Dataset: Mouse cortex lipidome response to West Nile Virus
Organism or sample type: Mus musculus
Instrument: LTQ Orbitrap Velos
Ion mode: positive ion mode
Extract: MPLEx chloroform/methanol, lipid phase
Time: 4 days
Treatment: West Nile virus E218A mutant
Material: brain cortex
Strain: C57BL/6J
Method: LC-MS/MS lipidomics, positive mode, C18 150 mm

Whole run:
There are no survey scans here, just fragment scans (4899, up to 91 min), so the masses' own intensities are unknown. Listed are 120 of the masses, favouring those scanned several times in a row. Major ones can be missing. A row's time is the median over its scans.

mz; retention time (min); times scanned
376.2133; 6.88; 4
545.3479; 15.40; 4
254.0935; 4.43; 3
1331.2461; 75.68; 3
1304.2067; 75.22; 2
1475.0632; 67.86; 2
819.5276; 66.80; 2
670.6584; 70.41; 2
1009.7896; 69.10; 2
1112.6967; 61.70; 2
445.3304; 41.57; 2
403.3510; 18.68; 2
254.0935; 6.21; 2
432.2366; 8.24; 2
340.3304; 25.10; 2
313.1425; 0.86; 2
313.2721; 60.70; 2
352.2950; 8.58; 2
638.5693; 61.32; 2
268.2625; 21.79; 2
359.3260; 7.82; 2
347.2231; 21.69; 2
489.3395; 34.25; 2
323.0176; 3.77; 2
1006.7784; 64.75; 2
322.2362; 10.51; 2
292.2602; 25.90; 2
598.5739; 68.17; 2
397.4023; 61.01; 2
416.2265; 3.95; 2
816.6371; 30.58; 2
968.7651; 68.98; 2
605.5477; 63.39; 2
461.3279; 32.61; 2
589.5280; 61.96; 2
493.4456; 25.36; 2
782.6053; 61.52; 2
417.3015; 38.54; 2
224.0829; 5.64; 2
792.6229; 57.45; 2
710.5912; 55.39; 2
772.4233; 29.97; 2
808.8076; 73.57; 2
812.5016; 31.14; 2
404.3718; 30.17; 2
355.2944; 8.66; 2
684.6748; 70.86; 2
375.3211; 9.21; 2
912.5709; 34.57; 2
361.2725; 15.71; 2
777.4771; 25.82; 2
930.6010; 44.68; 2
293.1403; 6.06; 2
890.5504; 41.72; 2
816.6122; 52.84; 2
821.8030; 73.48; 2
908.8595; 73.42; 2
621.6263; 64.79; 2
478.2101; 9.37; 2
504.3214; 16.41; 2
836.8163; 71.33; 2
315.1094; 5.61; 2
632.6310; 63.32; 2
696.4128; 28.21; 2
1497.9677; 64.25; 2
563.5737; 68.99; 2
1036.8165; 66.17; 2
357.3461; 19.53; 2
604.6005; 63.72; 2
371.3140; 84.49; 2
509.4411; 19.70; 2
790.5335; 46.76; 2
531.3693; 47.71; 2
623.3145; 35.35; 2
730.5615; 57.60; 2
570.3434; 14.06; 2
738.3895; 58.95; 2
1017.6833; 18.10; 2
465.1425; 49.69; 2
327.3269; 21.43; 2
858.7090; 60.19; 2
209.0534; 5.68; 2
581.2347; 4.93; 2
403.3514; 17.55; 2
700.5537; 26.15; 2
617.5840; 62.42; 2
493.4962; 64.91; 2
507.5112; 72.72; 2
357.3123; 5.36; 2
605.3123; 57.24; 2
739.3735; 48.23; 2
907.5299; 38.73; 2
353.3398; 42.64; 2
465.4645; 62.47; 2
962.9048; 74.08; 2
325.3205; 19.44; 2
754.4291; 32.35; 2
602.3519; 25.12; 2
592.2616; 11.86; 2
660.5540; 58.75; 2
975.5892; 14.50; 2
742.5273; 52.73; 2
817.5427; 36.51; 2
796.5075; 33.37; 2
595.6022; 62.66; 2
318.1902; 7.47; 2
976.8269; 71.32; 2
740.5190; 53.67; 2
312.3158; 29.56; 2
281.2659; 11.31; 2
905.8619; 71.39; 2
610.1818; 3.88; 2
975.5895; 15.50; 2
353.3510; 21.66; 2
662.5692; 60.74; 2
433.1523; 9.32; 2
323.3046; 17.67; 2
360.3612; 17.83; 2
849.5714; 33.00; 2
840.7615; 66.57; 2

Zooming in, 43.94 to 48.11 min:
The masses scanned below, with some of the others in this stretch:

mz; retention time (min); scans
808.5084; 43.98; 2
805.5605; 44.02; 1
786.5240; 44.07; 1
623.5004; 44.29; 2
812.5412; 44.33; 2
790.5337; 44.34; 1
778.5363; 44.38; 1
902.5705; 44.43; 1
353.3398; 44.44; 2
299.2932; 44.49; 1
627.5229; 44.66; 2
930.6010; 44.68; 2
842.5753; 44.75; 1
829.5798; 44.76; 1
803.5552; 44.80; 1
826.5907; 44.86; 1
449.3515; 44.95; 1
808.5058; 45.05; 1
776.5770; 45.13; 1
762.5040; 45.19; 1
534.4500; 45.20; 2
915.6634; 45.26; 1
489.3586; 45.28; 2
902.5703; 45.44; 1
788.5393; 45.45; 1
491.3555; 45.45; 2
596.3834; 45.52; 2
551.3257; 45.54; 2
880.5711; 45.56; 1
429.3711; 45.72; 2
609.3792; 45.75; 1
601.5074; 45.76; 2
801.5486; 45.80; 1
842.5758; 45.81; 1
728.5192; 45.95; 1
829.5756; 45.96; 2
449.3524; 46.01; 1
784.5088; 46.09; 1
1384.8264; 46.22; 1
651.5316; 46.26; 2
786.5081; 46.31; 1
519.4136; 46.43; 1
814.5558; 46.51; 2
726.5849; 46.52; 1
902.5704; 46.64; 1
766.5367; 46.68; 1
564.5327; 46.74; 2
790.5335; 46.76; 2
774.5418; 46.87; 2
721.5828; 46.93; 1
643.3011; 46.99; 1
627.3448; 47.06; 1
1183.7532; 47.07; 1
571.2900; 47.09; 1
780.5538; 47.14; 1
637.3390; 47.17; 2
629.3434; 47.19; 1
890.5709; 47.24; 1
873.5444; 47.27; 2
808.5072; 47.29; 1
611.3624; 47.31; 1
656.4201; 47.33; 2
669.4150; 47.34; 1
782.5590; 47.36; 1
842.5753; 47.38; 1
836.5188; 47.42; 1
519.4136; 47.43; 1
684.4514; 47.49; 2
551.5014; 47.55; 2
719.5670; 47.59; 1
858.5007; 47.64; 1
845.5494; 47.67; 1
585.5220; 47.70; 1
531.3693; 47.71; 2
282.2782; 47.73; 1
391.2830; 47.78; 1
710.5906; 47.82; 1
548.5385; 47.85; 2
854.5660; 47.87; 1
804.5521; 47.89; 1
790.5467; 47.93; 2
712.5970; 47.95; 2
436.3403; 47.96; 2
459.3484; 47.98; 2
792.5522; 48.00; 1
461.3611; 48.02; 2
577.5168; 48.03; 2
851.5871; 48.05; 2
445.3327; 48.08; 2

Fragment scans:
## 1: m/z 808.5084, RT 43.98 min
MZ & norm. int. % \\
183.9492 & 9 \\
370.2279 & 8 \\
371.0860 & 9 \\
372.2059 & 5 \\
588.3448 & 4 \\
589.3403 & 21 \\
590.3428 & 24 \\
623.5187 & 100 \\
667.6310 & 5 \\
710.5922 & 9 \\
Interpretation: C44H75NO10P+; most likely C44H74NO10P as [M+H]+. No structure assigned. Likely class: Glycerophospholipids. This scan alone may not settle the call.
Peak formulas, by exact mass:
590.3428 = C29H53NO9P+
588.3448 = C33H51NO6P+

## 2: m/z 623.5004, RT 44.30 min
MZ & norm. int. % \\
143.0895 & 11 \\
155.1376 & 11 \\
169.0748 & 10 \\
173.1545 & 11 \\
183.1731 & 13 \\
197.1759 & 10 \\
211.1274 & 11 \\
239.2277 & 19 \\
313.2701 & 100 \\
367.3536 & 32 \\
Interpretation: Ion formula C41H67O4+; adduct and structure open. This scan alone may not settle the call. Much of the strong signal is not assigned to this ion.

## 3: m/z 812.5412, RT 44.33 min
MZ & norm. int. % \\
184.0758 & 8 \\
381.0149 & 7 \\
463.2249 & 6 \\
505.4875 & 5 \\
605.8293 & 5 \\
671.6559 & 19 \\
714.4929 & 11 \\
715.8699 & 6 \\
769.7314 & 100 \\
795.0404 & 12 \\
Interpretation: Tentative composition C44H79NO10P+. This scan alone may not settle the call. Much of the strong signal is not assigned to this ion.

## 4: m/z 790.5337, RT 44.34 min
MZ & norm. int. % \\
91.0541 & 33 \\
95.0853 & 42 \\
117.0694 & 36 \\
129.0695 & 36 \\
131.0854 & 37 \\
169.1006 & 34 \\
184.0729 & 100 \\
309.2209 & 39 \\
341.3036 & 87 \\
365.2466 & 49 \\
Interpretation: Tentative composition C45H77NO8P+.
Peak formulas, by exact mass:
365.2466 = C25H33O2+
341.3036 = C21H41O3+
309.2209 = C22H29O+
184.0729 = C5H15NO4P+
169.1006 = C13H13+
131.0854 = C10H11+
129.0695 = C10H9+
117.0694 = C9H9+
95.0853 = C7H11+
91.0541 = C7H7+

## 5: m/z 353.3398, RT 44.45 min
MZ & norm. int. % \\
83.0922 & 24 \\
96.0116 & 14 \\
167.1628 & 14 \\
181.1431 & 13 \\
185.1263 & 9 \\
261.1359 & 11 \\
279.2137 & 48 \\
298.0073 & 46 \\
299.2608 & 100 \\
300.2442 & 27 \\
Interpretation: Tentative composition C23H45O2+. This scan alone may not settle the call.

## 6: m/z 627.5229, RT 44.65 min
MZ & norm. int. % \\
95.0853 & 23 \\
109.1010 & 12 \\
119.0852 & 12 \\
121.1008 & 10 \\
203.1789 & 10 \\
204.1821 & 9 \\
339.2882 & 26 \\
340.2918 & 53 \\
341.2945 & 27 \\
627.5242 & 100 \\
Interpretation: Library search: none. No formula scored well. By mass alone: 121.1008 C9H13+, 119.0852 C9H11+, 109.1010 C8H13+, 95.0853 C7H11+.

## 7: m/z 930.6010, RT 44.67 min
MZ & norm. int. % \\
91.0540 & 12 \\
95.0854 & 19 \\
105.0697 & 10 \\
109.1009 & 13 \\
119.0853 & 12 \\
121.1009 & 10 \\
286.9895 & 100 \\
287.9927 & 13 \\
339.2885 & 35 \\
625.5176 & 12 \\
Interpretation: A weak lead: PI 40:5, C49H85O13P, [M+NH4]+.
Peak formulas, by exact mass:
339.2885 = C21H39O3+
121.1009 = C9H13+
119.0853 = C9H11+
109.1009 = C8H13+
105.0697 = C8H9+
95.0854 = C7H11+
91.0540 = C7H7+

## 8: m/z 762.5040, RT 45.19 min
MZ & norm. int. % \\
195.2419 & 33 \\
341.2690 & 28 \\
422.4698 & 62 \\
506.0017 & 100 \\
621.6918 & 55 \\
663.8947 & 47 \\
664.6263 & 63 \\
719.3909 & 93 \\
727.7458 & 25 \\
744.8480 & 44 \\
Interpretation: Ion formula C43H73NO8P+; adduct and structure open. This scan alone may not settle the call.

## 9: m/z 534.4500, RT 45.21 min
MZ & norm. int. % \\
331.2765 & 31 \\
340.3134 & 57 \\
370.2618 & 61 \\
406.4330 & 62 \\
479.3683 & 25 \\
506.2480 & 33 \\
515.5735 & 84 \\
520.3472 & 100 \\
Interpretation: Tentative composition C33H60NO4+. This scan alone may not settle the call.

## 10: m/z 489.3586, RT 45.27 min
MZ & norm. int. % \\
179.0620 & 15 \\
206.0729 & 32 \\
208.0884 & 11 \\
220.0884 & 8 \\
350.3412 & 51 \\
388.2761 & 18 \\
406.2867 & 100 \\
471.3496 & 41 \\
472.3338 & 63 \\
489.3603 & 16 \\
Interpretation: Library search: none. Candidate ion formulas, none certain: C29H50N2O2P+, score 0.28. Neutral losses: NH3 to 472.3338, H2O to 471.3496.

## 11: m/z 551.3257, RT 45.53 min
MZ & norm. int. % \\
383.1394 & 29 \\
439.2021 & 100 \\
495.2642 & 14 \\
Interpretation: Tentatively bis(2,4-ditert-butylphenyl) phenyl phosphate, CC(C)(C)c1ccc(OP(=O)(Oc2ccccc2)Oc2ccc(C(C)(C)C)cc2C(C)(C)C)c(C(C)(C)C)c1 (C34H47O4P, [M+H]+). Likely class: Organic phosphoric acids and derivatives.
Chance of each structure for C34H47O4P [M+H]+:
bis(2,4-ditert-butylphenyl) phenyl phosphate, CC(C)(C)c1ccc(OP(=O)(Oc2ccccc2)Oc2ccc(C(C)(C)C)cc2C(C)(C)C)c(C(C)(C)C)c1: 0.55
not listed: 0.45
Peak formulas, by exact mass:
495.2642 = C30H40O4P+
439.2021 = C26H32O4P+
383.1394 = C22H24O4P+

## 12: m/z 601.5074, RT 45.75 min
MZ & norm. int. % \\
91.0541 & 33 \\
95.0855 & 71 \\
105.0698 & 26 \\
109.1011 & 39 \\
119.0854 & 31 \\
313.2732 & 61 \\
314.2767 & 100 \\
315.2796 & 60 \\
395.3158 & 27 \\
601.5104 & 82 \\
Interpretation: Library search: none. No formula scored well. By mass alone: 119.0854 C9H11+, 109.1011 C8H13+, 105.0698 C8H9+, 95.0855 C7H11+, 91.0541 C7H7+.

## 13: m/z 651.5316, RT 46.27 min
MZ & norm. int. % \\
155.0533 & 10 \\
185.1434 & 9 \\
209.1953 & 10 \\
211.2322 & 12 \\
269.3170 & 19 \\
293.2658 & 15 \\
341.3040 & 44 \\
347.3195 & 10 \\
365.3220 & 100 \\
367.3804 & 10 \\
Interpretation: Ion formula C43H71O4+; adduct and structure open. This scan alone may not settle the call.

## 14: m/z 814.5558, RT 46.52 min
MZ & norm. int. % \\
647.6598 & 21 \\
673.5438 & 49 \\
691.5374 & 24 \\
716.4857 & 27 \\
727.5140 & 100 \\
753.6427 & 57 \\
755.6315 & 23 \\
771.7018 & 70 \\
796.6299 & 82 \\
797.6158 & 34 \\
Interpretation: Tentative composition C44H81NO10P+.

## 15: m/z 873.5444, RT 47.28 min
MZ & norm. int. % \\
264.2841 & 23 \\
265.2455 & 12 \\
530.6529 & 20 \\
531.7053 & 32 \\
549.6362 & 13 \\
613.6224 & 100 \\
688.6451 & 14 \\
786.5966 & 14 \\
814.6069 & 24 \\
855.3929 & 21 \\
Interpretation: Tentative composition C46H82O13P+. This scan alone may not settle the call. Much of the strong signal is not assigned to this ion.

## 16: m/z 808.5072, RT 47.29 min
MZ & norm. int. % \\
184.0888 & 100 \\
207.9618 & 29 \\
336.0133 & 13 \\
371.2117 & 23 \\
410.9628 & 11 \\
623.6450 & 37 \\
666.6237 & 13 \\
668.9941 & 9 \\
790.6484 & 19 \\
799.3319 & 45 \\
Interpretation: Tentative composition C44H75NO10P+. This scan alone may not settle the call.

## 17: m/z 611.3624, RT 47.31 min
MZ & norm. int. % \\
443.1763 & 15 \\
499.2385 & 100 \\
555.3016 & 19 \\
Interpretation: Tentative composition C40H52O3P+. Likely class: Benzene and substituted derivatives.
Chance of each structure for C40H51O3P [M+H]+:
CC(C)(C)c1ccc(OP(Oc2ccc(-c3ccccc3)cc2)Oc2ccc(C(C)(C)C)cc2C(C)(C)C)c(C(C)(C)C)c1 (in silico): 0.10
not listed: 0.90
Peak formulas, by exact mass:
555.3016 = C36H44O3P+
499.2385 = C32H36O3P+
443.1763 = C28H28O3P+

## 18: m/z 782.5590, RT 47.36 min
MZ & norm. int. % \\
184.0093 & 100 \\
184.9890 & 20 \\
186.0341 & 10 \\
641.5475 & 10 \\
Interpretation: Tentative composition C44H79NO8P+. The selected precursor is its M+2 isotope peak.

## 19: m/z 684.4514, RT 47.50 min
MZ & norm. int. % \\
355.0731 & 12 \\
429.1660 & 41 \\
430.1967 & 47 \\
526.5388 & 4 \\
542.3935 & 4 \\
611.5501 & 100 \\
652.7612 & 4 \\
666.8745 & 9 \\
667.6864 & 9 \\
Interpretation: Likely siloxane background ion. This scan alone may not settle the call.

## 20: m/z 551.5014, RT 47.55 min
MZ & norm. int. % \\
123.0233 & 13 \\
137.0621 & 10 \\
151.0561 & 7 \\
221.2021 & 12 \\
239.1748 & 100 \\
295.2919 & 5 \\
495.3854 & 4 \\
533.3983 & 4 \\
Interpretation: Ion formula C35H67O4+; adduct and structure open. This scan alone may not settle the call.

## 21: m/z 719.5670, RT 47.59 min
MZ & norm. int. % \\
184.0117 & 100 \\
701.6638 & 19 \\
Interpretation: Tentative composition C39H80N2O7P+. This scan alone may not settle the call.

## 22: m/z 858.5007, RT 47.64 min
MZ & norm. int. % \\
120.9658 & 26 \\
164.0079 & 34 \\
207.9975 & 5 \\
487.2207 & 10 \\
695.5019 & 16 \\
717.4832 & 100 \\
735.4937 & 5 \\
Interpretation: Likely the lipid PE 44:12 (C49H74NO8P, [M+Na]+).
Peak formulas, by exact mass:
717.4832 = C47H66NaO4+
487.2207 = C25H37NaO6P+
207.9975 = C3H8NNaO6P+
164.0079 = C2H8NNaO4P+

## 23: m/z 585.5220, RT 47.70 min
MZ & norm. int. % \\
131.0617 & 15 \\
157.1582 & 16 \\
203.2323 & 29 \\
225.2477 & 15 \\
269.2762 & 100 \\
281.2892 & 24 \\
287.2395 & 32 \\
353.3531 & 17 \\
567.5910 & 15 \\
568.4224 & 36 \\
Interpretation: Tentative composition C39H69O3+. This scan alone may not settle the call. Much of the strong signal is not assigned to this ion.

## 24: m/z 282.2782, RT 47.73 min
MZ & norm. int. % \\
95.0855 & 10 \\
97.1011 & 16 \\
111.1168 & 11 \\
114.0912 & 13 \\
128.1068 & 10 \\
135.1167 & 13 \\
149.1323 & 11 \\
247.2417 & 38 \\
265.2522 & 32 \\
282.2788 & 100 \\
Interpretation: A weak lead: FA 18:1 amide, C18H35NO, [M+H]+.
Peak formulas, by exact mass:
282.2788 = C18H36NO+ (precursor)
265.2522 = C18H33O+
247.2417 = C18H31+
149.1323 = C11H17+
135.1167 = C10H15+
128.1068 = C7H14NO+
114.0912 = C6H12NO+
111.1168 = C8H15+
97.1011 = C7H13+
95.0855 = C7H11+

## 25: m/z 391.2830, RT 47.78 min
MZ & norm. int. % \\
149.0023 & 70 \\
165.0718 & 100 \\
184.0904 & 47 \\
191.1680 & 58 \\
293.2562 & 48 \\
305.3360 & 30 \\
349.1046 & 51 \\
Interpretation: Tentative composition C24H39O4+. This scan alone may not settle the call.

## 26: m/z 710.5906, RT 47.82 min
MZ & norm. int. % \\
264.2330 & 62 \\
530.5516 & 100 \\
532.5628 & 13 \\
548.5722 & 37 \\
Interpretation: Ion formula C42H80NO7+; adduct and structure open. This scan alone may not settle the call.

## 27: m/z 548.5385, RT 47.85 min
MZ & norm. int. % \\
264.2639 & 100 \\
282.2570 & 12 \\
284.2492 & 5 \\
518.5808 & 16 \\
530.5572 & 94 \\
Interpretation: Ion formula C36H70NO2+; adduct and structure open. This scan alone may not settle the call. Much of the strong signal is not assigned to this ion.

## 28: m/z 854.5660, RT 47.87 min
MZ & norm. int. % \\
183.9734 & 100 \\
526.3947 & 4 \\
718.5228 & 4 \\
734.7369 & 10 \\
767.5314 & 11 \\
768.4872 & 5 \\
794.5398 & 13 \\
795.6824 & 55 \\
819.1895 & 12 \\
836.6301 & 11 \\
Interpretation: Tentative composition C50H81NO8P+. This scan alone may not settle the call.

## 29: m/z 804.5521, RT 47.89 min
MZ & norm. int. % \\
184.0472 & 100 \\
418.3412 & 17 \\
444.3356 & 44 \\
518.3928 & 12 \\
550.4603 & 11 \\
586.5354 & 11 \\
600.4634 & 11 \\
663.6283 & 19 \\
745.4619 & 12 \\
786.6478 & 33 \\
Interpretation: Tentative composition C46H79NO8P+. This scan alone may not settle the call.

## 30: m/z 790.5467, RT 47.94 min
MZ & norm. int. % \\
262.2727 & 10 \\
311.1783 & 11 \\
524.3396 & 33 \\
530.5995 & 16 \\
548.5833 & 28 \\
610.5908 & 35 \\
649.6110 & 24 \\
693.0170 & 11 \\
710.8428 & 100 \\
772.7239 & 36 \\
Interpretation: Tentative composition C42H80NO10S+. This scan alone may not settle the call.

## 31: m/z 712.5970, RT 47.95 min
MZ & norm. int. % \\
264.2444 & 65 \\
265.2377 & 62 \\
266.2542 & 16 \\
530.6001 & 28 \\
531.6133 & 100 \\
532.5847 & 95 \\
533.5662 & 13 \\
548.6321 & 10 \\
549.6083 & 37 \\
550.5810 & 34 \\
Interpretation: Tentative composition C42H80NO7+. The selected precursor is its M+2 isotope peak.

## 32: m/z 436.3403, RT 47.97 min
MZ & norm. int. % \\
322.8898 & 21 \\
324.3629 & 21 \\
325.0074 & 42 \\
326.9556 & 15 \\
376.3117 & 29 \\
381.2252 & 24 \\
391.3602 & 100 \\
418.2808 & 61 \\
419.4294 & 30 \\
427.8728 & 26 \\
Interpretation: Tentative composition C26H46NO4+. This scan alone may not settle the call. Much of the strong signal is not assigned to this ion.

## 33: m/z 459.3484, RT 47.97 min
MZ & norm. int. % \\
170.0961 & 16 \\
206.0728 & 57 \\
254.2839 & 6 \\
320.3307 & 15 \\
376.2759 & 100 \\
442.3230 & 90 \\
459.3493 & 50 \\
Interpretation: Tentative composition C29H48ClN2+.
Peak formulas, by exact mass:
459.3493 = C29H48ClN2+ (precursor)
442.3230 = C29H45ClN+
376.2759 = C24H39ClN+
320.3307 = C22H42N+
254.2839 = C17H36N+
206.0728 = C12H13ClN+
170.0961 = C12H12N+

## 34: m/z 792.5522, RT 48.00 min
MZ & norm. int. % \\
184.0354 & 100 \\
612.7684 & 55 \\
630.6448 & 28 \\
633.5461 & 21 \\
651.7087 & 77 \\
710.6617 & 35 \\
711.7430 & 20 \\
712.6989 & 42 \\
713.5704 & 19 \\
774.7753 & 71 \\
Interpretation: Tentative composition C45H79NO8P+. This scan alone may not settle the call.

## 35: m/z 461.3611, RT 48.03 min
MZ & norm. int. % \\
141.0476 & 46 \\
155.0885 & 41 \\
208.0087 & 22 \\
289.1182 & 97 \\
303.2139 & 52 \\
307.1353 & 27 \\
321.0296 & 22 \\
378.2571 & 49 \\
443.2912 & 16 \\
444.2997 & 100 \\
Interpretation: Ion formula C29H49O4+; adduct and structure open. This scan alone may not settle the call. Much of the strong signal is not assigned to this ion.

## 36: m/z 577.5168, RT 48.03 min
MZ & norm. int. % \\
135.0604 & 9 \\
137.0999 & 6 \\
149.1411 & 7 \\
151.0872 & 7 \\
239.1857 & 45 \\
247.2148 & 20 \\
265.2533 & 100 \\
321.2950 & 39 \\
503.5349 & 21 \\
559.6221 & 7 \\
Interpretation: Tentative composition C37H69O4+.

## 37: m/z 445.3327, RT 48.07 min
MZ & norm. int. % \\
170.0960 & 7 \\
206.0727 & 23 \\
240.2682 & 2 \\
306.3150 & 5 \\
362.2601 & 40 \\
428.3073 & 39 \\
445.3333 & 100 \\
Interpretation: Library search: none. Candidate ion formulas, none certain: C28H46ClN2+, score 0.64. Top candidate: [M+H]+ of C28H45ClN2. Under C28H46ClN2+: fragments: 428.3073 C28H43ClN+, 362.2601 C23H37ClN+, 306.3150 C21H40N+, 240.2682 C16H34N+, 206.0727 C12H13ClN+, 170.0960 C12H12N+. Neutral losses: NH3 to 428.3073.

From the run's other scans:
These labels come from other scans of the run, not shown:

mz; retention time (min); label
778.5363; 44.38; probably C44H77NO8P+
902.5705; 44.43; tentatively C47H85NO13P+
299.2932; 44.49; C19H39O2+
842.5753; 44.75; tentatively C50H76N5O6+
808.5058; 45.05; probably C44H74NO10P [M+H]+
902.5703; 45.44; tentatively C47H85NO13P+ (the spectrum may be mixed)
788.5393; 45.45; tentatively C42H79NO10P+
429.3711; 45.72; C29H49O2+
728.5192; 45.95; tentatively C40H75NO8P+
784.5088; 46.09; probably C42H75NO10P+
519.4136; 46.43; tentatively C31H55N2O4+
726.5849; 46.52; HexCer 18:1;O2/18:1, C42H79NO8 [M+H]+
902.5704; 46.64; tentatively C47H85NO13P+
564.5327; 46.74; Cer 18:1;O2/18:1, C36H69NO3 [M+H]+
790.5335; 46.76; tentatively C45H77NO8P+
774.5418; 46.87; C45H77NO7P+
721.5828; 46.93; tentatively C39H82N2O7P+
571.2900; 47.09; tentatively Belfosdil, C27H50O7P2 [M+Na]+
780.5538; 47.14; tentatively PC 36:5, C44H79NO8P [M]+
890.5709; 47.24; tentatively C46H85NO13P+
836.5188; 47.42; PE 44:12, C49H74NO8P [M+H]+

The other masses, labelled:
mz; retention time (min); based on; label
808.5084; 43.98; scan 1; probably C44H74NO10P [M+H]+
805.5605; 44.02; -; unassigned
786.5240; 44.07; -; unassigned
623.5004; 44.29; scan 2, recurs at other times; probably C41H67O4+ (the spectrum may be mixed) (perhaps background, or a peak's tail)
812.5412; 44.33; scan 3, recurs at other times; tentatively C44H79NO10P+ (the spectrum may be mixed) (perhaps background, or a peak's tail)
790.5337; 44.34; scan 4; tentatively C45H77NO8P+
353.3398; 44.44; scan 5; tentatively C23H45O2+
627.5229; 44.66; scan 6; unassigned
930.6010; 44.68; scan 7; tentatively PI 40:5, C49H85O13P [M+NH4]+
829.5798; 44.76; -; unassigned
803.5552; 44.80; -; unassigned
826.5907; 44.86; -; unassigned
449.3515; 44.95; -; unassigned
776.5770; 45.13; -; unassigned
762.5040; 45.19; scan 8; probably C43H73NO8P+
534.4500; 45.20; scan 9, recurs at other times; tentatively C33H60NO4+ (perhaps background, or a peak's tail)
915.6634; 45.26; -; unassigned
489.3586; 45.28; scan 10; unassigned
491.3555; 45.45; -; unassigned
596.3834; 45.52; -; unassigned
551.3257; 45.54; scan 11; tentatively bis(2,4-ditert-butylphenyl) phenyl phosphate, C34H47O4P [M+H]+, usually a lab contaminant
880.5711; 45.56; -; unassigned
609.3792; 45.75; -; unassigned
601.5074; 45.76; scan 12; unassigned
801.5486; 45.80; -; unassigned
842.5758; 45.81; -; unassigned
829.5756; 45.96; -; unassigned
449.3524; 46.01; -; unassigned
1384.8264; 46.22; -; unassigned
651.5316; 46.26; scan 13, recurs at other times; probably C43H71O4+ (perhaps background, or a peak's tail)
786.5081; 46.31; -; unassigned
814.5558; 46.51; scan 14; tentatively C44H81NO10P+
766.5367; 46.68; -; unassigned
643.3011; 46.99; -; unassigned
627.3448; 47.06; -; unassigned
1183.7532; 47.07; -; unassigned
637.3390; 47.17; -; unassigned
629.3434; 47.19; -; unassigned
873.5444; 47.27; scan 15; tentatively C46H82O13P+ (the spectrum may be mixed)
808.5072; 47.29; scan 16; tentatively C44H75NO10P+
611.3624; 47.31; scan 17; tentatively C40H52O3P+
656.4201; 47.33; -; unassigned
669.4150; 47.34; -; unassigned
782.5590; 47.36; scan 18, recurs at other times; perhaps an isotope peak of C44H79NO8P+ (perhaps background, or a peak's tail)
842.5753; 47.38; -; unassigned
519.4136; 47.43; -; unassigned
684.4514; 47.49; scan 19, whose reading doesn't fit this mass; unassigned
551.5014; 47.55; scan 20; probably C35H67O4+
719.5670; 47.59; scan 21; tentatively C39H80N2O7P+
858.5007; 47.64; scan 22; likely PE 44:12, C49H74NO8P [M+Na]+
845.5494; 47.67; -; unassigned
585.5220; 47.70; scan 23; tentatively C39H69O3+ (the spectrum may be mixed)
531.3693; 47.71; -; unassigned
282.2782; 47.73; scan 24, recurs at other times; tentatively FA 18:1 amide, C18H35NO [M+H]+, usually a lab contaminant (perhaps background, or a peak's tail)
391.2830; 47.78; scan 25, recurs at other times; tentatively C24H39O4+ (perhaps background, or a peak's tail)
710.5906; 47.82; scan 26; probably C42H80NO7+
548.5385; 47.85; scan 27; probably C36H70NO2+ (the spectrum may be mixed)
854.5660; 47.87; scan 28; tentatively C50H81NO8P+
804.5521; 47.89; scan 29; tentatively C46H79NO8P+
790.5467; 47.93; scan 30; tentatively C42H80NO10S+
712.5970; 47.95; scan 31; perhaps an isotope peak of C42H80NO7+
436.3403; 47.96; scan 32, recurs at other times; tentatively C26H46NO4+ (the spectrum may be mixed) (perhaps background, or a peak's tail)
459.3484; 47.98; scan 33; tentatively C29H48ClN2+
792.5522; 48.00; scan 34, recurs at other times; tentatively C45H79NO8P+ (perhaps background, or a peak's tail)
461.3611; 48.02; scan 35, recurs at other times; probably C29H49O4+ (the spectrum may be mixed) (perhaps background, or a peak's tail)
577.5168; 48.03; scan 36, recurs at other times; tentatively C37H69O4+ (perhaps background, or a peak's tail)
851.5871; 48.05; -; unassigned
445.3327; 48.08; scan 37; unassigned